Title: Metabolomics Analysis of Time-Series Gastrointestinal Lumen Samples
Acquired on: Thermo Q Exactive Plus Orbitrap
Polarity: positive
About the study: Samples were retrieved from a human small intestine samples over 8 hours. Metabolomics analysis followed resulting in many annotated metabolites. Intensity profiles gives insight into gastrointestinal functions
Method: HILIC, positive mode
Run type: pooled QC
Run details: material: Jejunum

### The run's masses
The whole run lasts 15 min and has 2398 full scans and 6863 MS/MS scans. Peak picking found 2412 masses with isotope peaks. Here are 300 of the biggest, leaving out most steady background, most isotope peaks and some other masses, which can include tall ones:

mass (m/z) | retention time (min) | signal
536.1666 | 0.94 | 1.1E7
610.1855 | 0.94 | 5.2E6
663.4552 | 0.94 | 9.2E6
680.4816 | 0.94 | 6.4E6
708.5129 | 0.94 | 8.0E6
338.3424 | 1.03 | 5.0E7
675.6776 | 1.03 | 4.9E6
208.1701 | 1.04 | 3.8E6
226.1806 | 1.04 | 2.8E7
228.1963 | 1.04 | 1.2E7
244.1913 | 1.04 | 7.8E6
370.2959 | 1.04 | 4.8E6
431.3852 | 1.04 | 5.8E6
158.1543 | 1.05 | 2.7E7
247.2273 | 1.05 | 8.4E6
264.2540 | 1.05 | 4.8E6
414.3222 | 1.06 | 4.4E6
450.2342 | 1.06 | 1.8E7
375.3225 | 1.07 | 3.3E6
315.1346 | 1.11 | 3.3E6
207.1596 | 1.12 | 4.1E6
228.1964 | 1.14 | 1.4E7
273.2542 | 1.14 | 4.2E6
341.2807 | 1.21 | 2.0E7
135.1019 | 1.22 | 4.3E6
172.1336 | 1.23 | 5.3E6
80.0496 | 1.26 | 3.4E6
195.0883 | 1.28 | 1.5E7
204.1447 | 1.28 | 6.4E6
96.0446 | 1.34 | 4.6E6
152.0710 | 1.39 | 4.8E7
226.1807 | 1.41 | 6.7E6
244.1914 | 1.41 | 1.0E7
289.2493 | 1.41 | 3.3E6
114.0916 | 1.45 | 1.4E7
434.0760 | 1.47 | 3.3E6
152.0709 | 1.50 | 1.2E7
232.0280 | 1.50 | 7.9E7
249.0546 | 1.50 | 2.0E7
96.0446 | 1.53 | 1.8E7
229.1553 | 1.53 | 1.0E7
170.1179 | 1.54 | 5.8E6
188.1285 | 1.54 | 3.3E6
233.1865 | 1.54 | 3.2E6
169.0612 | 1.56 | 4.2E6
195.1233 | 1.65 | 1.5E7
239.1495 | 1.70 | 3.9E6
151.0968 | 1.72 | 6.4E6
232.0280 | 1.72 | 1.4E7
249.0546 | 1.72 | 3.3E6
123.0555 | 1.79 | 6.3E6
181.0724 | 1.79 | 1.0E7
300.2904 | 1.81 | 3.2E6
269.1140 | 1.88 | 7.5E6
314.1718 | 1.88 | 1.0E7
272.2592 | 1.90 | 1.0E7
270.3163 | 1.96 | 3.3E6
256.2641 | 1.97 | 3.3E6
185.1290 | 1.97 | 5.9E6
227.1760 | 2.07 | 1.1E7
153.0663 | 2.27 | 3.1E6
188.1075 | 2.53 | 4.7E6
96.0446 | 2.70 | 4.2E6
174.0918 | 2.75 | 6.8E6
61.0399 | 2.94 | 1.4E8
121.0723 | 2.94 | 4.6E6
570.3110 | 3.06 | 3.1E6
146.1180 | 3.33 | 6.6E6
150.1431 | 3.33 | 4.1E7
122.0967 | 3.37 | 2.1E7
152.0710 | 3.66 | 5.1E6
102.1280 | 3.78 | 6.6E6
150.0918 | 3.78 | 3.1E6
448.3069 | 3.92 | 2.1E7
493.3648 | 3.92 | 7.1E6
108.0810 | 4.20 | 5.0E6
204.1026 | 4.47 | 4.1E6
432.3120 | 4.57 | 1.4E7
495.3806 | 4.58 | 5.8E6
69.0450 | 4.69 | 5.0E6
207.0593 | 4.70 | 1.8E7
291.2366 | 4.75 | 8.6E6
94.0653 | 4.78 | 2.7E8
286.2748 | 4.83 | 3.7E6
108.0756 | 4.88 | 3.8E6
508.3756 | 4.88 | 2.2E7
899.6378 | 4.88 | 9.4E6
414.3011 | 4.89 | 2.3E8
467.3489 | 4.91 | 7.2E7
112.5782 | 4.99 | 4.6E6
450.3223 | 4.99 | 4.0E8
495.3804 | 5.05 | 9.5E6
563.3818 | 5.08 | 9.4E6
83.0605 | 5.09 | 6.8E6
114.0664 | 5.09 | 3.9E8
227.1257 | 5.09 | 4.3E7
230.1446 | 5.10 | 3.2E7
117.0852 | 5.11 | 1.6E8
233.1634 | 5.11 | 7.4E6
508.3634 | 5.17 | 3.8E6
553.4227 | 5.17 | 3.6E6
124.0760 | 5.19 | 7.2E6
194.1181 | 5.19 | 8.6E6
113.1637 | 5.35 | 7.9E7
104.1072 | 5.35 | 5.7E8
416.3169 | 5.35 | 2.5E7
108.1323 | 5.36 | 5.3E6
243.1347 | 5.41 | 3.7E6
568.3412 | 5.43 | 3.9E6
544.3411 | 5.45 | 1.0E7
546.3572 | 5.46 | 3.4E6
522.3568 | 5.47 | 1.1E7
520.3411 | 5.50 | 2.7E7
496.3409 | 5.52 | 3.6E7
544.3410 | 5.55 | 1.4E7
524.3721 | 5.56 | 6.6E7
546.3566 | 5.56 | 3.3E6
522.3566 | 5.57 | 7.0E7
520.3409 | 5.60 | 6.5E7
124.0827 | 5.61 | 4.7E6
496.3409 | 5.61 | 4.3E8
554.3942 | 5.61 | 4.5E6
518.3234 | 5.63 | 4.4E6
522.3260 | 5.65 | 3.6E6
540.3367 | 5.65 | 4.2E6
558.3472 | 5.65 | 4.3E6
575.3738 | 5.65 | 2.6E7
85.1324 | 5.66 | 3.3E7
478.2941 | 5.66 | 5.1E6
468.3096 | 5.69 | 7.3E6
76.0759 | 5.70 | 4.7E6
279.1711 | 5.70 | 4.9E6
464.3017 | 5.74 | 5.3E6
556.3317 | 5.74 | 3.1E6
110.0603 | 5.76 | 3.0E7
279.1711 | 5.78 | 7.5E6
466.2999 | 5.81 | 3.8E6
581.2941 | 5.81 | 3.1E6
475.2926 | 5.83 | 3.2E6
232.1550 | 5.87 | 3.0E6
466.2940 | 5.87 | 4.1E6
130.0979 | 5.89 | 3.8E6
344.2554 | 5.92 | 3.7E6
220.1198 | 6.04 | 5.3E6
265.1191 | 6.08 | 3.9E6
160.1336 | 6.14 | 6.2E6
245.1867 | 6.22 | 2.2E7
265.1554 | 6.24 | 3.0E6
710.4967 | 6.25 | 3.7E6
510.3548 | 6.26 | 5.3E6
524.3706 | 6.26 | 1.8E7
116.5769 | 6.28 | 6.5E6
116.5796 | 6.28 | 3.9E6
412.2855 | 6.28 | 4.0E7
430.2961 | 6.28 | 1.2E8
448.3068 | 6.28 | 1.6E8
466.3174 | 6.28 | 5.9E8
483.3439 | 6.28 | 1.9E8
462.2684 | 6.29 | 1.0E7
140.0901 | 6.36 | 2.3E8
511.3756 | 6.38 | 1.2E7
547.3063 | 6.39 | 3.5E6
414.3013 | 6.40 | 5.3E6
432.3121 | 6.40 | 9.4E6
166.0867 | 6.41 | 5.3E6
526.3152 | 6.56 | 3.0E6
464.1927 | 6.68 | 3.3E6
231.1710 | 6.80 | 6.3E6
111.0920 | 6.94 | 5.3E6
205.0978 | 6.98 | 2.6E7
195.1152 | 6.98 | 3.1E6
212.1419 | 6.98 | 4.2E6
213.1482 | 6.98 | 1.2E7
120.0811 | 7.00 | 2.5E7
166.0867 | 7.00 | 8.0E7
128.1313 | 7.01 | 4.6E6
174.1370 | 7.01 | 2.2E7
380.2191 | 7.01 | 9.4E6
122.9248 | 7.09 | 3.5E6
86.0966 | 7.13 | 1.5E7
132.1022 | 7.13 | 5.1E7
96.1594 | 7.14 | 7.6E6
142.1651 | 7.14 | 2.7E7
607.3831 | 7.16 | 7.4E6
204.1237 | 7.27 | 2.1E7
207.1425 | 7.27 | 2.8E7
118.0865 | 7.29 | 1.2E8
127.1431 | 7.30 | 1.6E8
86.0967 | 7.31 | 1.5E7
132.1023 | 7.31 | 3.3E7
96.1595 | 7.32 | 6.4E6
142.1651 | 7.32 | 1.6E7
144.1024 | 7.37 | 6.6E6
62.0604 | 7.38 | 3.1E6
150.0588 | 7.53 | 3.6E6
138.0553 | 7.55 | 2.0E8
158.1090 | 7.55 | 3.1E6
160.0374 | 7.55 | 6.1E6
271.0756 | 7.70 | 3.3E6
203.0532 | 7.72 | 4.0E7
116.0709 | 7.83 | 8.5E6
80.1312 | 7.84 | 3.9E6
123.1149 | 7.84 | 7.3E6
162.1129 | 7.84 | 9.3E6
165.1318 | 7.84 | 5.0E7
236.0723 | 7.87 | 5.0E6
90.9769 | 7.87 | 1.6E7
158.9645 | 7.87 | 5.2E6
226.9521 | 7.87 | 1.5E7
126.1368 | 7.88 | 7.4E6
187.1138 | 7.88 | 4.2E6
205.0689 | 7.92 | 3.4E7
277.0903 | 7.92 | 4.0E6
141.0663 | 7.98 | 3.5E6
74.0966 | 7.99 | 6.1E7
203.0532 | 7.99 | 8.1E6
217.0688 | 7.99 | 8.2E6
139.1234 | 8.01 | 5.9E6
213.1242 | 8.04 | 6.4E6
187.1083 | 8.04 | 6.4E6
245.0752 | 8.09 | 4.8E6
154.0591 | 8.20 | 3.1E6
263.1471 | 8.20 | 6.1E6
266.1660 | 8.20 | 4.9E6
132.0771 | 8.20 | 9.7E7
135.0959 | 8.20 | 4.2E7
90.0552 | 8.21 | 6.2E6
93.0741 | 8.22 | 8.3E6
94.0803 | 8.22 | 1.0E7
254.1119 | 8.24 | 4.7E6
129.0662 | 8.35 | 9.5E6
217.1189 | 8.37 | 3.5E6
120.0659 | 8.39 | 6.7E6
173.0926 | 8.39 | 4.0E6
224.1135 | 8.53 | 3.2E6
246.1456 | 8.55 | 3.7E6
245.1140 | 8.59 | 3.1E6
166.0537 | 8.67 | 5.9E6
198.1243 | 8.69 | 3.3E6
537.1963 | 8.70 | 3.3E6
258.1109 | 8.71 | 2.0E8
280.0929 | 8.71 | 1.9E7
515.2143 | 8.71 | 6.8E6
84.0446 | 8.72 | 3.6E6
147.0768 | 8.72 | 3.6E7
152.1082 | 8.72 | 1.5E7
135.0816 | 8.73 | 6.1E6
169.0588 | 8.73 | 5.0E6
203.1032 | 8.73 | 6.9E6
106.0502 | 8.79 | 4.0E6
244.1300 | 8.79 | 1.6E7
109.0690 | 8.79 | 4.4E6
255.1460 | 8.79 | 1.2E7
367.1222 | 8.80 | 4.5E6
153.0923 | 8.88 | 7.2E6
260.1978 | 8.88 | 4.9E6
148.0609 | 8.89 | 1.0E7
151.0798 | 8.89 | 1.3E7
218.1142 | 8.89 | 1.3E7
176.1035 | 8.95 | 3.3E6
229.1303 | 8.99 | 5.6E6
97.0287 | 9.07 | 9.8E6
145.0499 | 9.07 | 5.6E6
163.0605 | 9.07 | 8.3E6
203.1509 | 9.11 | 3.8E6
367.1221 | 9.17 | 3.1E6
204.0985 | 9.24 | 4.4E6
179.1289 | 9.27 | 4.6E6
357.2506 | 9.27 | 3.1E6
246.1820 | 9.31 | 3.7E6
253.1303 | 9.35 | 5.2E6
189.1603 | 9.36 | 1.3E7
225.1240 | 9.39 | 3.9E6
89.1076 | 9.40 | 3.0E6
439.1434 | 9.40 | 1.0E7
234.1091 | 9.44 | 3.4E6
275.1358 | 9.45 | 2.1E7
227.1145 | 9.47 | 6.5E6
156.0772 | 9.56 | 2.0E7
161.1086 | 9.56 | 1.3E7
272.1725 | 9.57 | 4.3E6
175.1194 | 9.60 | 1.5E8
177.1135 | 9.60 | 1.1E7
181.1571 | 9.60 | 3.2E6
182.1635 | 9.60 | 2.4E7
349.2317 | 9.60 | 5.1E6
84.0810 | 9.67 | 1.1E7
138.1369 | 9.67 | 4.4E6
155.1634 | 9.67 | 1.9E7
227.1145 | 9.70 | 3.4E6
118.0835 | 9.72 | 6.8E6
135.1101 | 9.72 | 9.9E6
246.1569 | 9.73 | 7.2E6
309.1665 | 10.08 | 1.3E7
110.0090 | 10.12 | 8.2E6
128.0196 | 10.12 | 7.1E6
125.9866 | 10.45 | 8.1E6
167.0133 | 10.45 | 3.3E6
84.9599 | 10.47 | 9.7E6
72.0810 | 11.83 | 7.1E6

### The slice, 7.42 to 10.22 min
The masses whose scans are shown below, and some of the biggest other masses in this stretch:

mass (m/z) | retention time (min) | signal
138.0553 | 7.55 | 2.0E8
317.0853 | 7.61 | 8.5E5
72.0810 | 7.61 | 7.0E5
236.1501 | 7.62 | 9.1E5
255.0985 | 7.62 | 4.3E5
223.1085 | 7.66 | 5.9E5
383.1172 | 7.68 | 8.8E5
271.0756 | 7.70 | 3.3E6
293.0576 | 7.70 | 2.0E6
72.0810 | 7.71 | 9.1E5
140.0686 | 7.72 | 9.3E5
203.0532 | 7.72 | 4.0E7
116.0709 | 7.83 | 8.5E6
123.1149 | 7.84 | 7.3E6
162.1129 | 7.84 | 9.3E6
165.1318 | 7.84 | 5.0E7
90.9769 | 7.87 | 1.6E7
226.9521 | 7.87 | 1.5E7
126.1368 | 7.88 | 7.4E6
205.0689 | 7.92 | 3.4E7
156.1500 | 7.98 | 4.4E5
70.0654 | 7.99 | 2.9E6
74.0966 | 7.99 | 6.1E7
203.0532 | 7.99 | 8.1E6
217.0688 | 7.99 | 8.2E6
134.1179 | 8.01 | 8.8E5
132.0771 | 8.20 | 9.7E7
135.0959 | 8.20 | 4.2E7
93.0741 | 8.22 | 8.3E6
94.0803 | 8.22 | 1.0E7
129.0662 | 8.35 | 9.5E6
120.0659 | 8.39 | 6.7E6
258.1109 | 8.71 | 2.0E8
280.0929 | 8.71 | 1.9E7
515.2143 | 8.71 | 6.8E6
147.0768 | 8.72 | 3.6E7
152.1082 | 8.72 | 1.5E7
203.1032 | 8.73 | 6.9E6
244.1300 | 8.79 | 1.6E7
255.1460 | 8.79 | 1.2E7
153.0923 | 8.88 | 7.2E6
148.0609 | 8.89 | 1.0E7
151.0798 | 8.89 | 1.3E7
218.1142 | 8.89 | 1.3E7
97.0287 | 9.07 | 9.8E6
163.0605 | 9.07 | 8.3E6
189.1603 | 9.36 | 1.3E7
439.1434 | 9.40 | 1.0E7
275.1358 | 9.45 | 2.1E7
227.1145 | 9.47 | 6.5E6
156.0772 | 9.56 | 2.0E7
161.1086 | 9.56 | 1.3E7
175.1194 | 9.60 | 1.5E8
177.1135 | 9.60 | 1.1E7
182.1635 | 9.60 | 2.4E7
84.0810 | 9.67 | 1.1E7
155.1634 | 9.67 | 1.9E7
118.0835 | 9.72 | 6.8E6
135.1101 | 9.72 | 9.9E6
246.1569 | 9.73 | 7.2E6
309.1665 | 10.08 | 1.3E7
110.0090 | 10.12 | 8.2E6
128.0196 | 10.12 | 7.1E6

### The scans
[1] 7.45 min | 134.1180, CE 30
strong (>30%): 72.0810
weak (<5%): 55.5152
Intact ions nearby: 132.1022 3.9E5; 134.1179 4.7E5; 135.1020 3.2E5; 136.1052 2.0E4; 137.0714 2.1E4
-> Ion C6H16NO2+, likely [M+H]+ of C6H15NO2; structure open. This scan alone may not settle the call. (p = 0.92).
Peak assignments: m/z 72.0810 C4H10N+

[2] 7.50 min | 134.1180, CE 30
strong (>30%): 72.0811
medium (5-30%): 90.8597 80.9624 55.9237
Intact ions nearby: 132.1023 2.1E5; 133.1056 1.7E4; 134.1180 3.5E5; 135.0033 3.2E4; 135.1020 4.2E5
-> Ion C6H16NO2+, likely [M+H]+ of C6H15NO2; structure open. (p = 0.87).
Peak assignments: m/z 72.0811 C4H10N+

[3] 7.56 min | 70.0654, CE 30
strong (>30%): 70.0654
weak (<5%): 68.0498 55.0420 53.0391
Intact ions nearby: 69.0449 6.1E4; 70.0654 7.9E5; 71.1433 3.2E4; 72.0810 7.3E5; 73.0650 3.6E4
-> Ion formula C4H8N+; adduct and structure open.

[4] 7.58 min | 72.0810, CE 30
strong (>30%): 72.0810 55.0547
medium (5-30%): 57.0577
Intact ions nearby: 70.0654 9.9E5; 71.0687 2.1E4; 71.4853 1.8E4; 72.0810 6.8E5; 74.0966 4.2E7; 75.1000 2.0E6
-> Ion formula C4H10N+; adduct and structure open. (p = 1.00).
Peak assignments: m/z 55.0547 C4H7+; m/z 72.0810 C4H10N+ (precursor)

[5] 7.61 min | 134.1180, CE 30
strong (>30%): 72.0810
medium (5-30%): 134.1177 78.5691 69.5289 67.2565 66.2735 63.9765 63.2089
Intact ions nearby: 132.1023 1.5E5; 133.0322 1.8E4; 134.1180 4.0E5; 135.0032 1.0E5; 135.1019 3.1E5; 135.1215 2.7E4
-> Ion formula C6H16NO2+; adduct and structure open. (p = 0.99).
Peak assignments: m/z 72.0810 C4H10N+; m/z 134.1177 C6H16NO2+ (precursor)

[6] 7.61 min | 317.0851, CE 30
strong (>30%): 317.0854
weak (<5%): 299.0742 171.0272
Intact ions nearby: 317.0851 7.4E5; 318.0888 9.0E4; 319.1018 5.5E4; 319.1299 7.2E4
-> Tentative composition C11H18NaO9+. (p = 0.78).
Peak assignments: m/z 171.0272 C5H8NaO5+; m/z 299.0742 C11H16NaO8+; m/z 317.0854 C11H18NaO9+ (precursor)

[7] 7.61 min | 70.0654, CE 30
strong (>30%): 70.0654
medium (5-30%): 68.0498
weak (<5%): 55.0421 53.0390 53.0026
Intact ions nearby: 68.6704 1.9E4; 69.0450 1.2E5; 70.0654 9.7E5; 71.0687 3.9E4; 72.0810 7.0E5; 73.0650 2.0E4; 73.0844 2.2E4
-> Ion formula C4H8N+; adduct and structure open.

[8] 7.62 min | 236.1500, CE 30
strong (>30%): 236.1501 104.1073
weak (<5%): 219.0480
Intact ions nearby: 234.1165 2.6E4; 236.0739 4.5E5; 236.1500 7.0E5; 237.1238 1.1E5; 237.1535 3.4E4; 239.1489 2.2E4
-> Tentative composition C10H22NO5+. (p = 0.64).
Peak assignments: m/z 104.1073 C5H14NO+; m/z 236.1501 C10H22NO5+ (precursor)
Candidates for C10H22NO5 [M]+, with the chance of each: C[N+](C)(C)CCOC1OC(CO)C(O)C1O (in silico) 0.09; C[N+](C)(C)CCOC1OCC(O)C(O)C1O (in silico) 0.06; not listed 0.85

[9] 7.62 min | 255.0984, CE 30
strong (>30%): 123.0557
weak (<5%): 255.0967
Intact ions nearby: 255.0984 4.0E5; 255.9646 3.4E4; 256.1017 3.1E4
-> Level 2: Nicotinamide riboside | C11H15N2O5 | [M]+ | NC(=O)c1ccc[n+](C2OC(CO)C(O)C2O)c1. (Organic oxygen compounds > Organooxygen compounds).
Peak assignments: m/z 123.0557 C6H7N2O+; m/z 255.0967 C11H15N2O5+ (precursor)

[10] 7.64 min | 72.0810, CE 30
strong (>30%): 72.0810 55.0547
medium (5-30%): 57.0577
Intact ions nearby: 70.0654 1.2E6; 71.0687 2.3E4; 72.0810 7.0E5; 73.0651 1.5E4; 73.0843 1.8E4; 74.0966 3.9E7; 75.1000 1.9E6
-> Ion formula C4H10N+; adduct and structure open. (p = 1.00).
Peak assignments: m/z 55.0547 C4H7+; m/z 72.0810 C4H10N+ (precursor)

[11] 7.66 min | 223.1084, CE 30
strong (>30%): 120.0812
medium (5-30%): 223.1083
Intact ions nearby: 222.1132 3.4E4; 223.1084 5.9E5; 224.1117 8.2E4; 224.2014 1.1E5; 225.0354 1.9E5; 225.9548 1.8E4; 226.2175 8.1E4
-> Likely Glycyl-phenylalanine, NCC(=O)NC(Cc1ccccc1)C(=O)O or a close isomer (C11H14N2O3, [M+H]+). (p = 0.87). Likely class: Carboxylic acids and derivatives. This scan alone may not settle the call.
Peak assignments: m/z 120.0812 C8H10N+; m/z 223.1083 C11H15N2O3+ (precursor)

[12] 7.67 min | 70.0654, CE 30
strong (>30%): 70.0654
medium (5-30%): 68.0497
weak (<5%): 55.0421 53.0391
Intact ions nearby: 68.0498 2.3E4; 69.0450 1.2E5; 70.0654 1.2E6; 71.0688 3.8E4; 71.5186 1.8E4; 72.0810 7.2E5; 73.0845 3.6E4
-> Ion formula C4H8N+; adduct and structure open.

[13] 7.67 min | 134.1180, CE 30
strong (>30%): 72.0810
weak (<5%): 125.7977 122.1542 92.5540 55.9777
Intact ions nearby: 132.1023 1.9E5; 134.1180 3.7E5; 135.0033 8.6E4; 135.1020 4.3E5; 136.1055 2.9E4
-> Ion C6H16NO2+, likely [M+H]+ of C6H15NO2; structure open. (p = 0.89).
Peak assignments: m/z 72.0810 C4H10N+

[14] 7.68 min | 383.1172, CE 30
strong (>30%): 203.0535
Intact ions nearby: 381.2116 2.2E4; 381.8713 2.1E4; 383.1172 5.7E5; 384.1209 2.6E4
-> Tentative composition C12H24NaO12+. (p = 0.78).
Peak assignments: m/z 203.0535 C6H12NaO6+

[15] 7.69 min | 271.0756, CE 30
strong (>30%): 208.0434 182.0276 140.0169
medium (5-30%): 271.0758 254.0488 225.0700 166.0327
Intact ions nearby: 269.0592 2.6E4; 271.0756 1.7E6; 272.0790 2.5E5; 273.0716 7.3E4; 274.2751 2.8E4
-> Likely 3-(Cystein-S-yl)paracetamol, CC(=O)Nc1ccc(O)c(SCC(N)C(=O)O)c1 (C11H14N2O4S, [M+H]+). (p = 0.74). Likely class: Carboxylic acids and derivatives.
Peak assignments: m/z 140.0169 C6H6NOS+; m/z 166.0327 C8H8NOS+; m/z 182.0276 C8H8NO2S+ from *Sc1cc(NC(C)=O)ccc1O; m/z 208.0434 C10H10NO2S+; m/z 225.0700 C10H13N2O2S+; m/z 254.0488 C11H12NO4S+; m/z 271.0758 C11H15N2O4S+ (precursor)
Candidates for C11H14N2O4S [M+H]+, with the chance of each: 3-(Cystein-S-yl)paracetamol, CC(=O)Nc1ccc(O)c(SCC(N)C(=O)O)c1 0.74; CC(=O)Nc1ccc(O)cc1SCC(N)C(=O)O 0.04; not listed 0.22

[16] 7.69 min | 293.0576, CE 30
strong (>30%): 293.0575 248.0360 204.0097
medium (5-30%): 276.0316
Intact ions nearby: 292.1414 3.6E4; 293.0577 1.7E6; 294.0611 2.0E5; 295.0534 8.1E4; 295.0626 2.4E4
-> Appears at about the same time as scan 15, and the two masses fit one molecule, C11H14N2O4S, as [M+H]+ there and [M+Na]+ here. Likely 3-(Cystein-S-yl)paracetamol, CC(=O)Nc1ccc(O)c(SCC(N)C(=O)O)c1 (C11H14N2O4S, [M+Na]+). (p = 0.75).
Peak assignments: m/z 204.0097 C8H7NNaO2S+; m/z 248.0360 C10H11NNaO3S+; m/z 276.0316 C11H11NNaO4S+; m/z 293.0575 C11H14N2NaO4S+ (precursor)
Candidates for C11H14N2O4S [M+Na]+, with the chance of each: 3-(Cystein-S-yl)paracetamol, CC(=O)Nc1ccc(O)c(SCC(N)C(=O)O)c1 0.75; not listed 0.25

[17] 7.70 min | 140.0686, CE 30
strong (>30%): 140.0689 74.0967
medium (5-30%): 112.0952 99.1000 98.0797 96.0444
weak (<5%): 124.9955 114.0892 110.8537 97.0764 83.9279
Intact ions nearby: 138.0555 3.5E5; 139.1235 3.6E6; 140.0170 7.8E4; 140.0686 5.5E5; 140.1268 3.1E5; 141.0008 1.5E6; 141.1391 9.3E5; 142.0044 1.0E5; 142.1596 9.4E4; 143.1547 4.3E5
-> Ion formula C5H11NNaO2+; adduct and structure open. Another ion of the same compound would help confirm this.

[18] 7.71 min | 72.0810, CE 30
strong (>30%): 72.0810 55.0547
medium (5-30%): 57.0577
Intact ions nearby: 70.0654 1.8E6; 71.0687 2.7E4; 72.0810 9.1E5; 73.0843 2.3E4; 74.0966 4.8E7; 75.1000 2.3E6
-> Ion formula C4H10N+; adduct and structure open. (p = 1.00).
Peak assignments: m/z 55.0547 C4H7+; m/z 72.0810 C4H10N+ (precursor)

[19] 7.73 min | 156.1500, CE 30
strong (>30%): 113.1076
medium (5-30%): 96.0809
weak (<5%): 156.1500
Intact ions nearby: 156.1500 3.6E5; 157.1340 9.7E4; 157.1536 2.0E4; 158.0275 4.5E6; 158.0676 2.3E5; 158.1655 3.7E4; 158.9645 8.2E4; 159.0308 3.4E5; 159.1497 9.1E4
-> Ion C8H18N3+, likely [M+H]+ of C8H17N3; structure open. (p = 0.87).
Peak assignments: m/z 96.0809 C6H10N+; m/z 113.1076 C6H13N2+; m/z 156.1500 C8H18N3+ (precursor)
Candidates for C8H17N3 [M+H]+, with the chance of each: 1-[2-(aziridin-1-yl)ethyl]piperazine, C1CN(CCN2CC2)CCN1 0.10; not listed 0.90

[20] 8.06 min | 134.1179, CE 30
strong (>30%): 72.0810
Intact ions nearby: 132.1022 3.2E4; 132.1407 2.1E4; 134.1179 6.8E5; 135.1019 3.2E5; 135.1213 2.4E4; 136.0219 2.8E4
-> Ion C6H16NO2+, likely [M+H]+ of C6H15NO2; structure open. (p = 0.92).
Peak assignments: m/z 72.0810 C4H10N+

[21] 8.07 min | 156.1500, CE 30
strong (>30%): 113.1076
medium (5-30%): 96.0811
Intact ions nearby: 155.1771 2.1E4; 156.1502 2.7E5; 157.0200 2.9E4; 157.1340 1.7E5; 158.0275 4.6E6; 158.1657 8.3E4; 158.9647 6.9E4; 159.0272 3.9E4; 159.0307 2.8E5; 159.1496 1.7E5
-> Ion C8H18N3+, likely [M+H]+ of C8H17N3; structure open. (p = 0.87).
Peak assignments: m/z 96.0811 C6H10N+; m/z 113.1076 C6H13N2+
Candidates for C8H17N3 [M+H]+, with the chance of each: 1-[2-(aziridin-1-yl)ethyl]piperazine, C1CN(CCN2CC2)CCN1 0.10; not listed 0.90

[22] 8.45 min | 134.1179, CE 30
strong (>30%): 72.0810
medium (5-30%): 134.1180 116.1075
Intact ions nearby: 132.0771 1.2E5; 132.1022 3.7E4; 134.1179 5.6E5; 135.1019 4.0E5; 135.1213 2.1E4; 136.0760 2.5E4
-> Ion C6H16NO2+, likely [M+H]+ of C6H15NO2; structure open. (p = 0.73).
Peak assignments: m/z 72.0810 C4H10N+; m/z 116.1075 C6H14NO+; m/z 134.1180 C6H16NO2+ (precursor)

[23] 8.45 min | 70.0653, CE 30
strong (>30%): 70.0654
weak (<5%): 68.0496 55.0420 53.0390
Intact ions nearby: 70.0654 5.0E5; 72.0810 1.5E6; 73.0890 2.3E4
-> Ion formula C4H8N+; adduct and structure open.

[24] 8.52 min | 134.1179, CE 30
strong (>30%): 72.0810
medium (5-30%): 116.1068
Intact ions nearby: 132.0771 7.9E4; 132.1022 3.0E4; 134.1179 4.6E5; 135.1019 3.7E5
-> Ion C6H16NO2+, likely [M+H]+ of C6H15NO2; structure open. (p = 0.92).
Peak assignments: m/z 72.0810 C4H10N+; m/z 116.1068 C6H14NO+

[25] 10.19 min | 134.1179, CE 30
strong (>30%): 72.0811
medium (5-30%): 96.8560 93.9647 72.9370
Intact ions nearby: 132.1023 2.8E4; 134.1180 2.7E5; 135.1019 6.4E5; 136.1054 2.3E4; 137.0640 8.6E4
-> Ion C6H16NO2+, likely [M+H]+ of C6H15NO2; structure open. (p = 0.87).
Peak assignments: m/z 72.0811 C4H10N+
Candidates for C6H15NO2 [M+H]+, with the chance of each: 2-(2-(Dimethylamino)ethoxy)ethanol, CN(C)CCOCCO 0.12; 2-(3-amino-2-methylpropoxy)ethanol, CC(CN)COCCO 0.03; not listed 0.85

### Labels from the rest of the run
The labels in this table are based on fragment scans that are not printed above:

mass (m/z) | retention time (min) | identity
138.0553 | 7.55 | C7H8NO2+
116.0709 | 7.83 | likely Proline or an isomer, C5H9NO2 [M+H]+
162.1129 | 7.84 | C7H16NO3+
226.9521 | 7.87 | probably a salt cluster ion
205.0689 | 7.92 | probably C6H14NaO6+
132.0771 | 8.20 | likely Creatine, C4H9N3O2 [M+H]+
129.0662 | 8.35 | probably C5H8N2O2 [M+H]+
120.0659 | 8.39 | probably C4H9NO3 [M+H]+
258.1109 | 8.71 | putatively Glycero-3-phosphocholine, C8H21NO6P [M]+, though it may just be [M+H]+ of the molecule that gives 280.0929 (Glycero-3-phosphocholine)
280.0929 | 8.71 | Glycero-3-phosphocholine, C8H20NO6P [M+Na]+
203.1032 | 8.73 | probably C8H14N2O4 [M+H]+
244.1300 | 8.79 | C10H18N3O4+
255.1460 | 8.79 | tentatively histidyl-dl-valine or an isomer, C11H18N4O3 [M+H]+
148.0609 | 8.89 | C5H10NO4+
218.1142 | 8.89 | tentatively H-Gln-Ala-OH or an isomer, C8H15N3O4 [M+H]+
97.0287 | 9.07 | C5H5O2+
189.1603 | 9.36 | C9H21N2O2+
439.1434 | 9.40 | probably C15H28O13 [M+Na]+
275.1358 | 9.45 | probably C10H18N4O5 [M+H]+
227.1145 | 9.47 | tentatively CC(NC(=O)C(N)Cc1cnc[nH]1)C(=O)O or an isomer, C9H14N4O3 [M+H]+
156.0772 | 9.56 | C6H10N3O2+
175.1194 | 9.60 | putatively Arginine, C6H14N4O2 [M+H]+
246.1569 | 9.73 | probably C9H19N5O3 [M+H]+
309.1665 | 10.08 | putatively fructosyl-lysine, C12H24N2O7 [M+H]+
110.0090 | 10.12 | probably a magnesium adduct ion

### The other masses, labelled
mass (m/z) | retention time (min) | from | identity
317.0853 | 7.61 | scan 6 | tentatively C11H18NaO9+
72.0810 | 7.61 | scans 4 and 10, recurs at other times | C4H10N+ (perhaps background, or a peak's tail)
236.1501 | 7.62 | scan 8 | tentatively C10H22NO5+
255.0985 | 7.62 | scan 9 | putatively Nicotinamide riboside, C11H15N2O5 [M]+
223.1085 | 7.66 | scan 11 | likely Glycyl-phenylalanine or an isomer, C11H14N2O3 [M+H]+
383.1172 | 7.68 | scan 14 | tentatively C12H24NaO12+
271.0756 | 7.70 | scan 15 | likely 3-(Cystein-S-yl)paracetamol, C11H14N2O4S [M+H]+
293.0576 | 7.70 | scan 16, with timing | probably [M+Na]+ of the molecule that gives 271.0756 (likely 3-(Cystein-S-yl)paracetamol)
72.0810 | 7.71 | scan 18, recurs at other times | C4H10N+ (perhaps background, or a peak's tail)
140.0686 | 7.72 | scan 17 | probably C5H11NNaO2+
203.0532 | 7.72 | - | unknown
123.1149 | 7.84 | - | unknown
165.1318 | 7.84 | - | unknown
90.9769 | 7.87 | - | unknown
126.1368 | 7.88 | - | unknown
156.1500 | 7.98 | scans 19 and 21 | probably C8H17N3 [M+H]+
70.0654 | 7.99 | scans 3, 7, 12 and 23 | probably C4H8N+
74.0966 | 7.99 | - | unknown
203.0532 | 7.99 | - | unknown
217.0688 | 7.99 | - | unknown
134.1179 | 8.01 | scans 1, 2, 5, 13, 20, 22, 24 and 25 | probably C6H15NO2 [M+H]+
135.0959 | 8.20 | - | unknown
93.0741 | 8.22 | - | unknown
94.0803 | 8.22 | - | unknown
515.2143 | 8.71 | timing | probably [2M+H]+ of the molecule that gives 280.0929 (Glycero-3-phosphocholine)
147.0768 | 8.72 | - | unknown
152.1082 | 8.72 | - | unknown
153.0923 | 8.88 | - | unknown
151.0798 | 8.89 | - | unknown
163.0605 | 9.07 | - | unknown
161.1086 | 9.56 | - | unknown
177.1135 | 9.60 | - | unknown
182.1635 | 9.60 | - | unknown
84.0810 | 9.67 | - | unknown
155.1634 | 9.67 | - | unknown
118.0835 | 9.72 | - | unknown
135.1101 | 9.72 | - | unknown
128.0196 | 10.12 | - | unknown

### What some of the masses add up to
- At 7.70 min, 2 masses probably come from one molecule, likely 3-(Cystein-S-yl)paracetamol (C11H14N2O4S): 271.0756 [M+H]+ and 293.0576 [M+Na]+.
- At 8.71 min, 2 masses probably come from one molecule, Glycero-3-phosphocholine (C8H20NO6P): 280.0929 [M+Na]+ and 515.2143 [2M+H]+.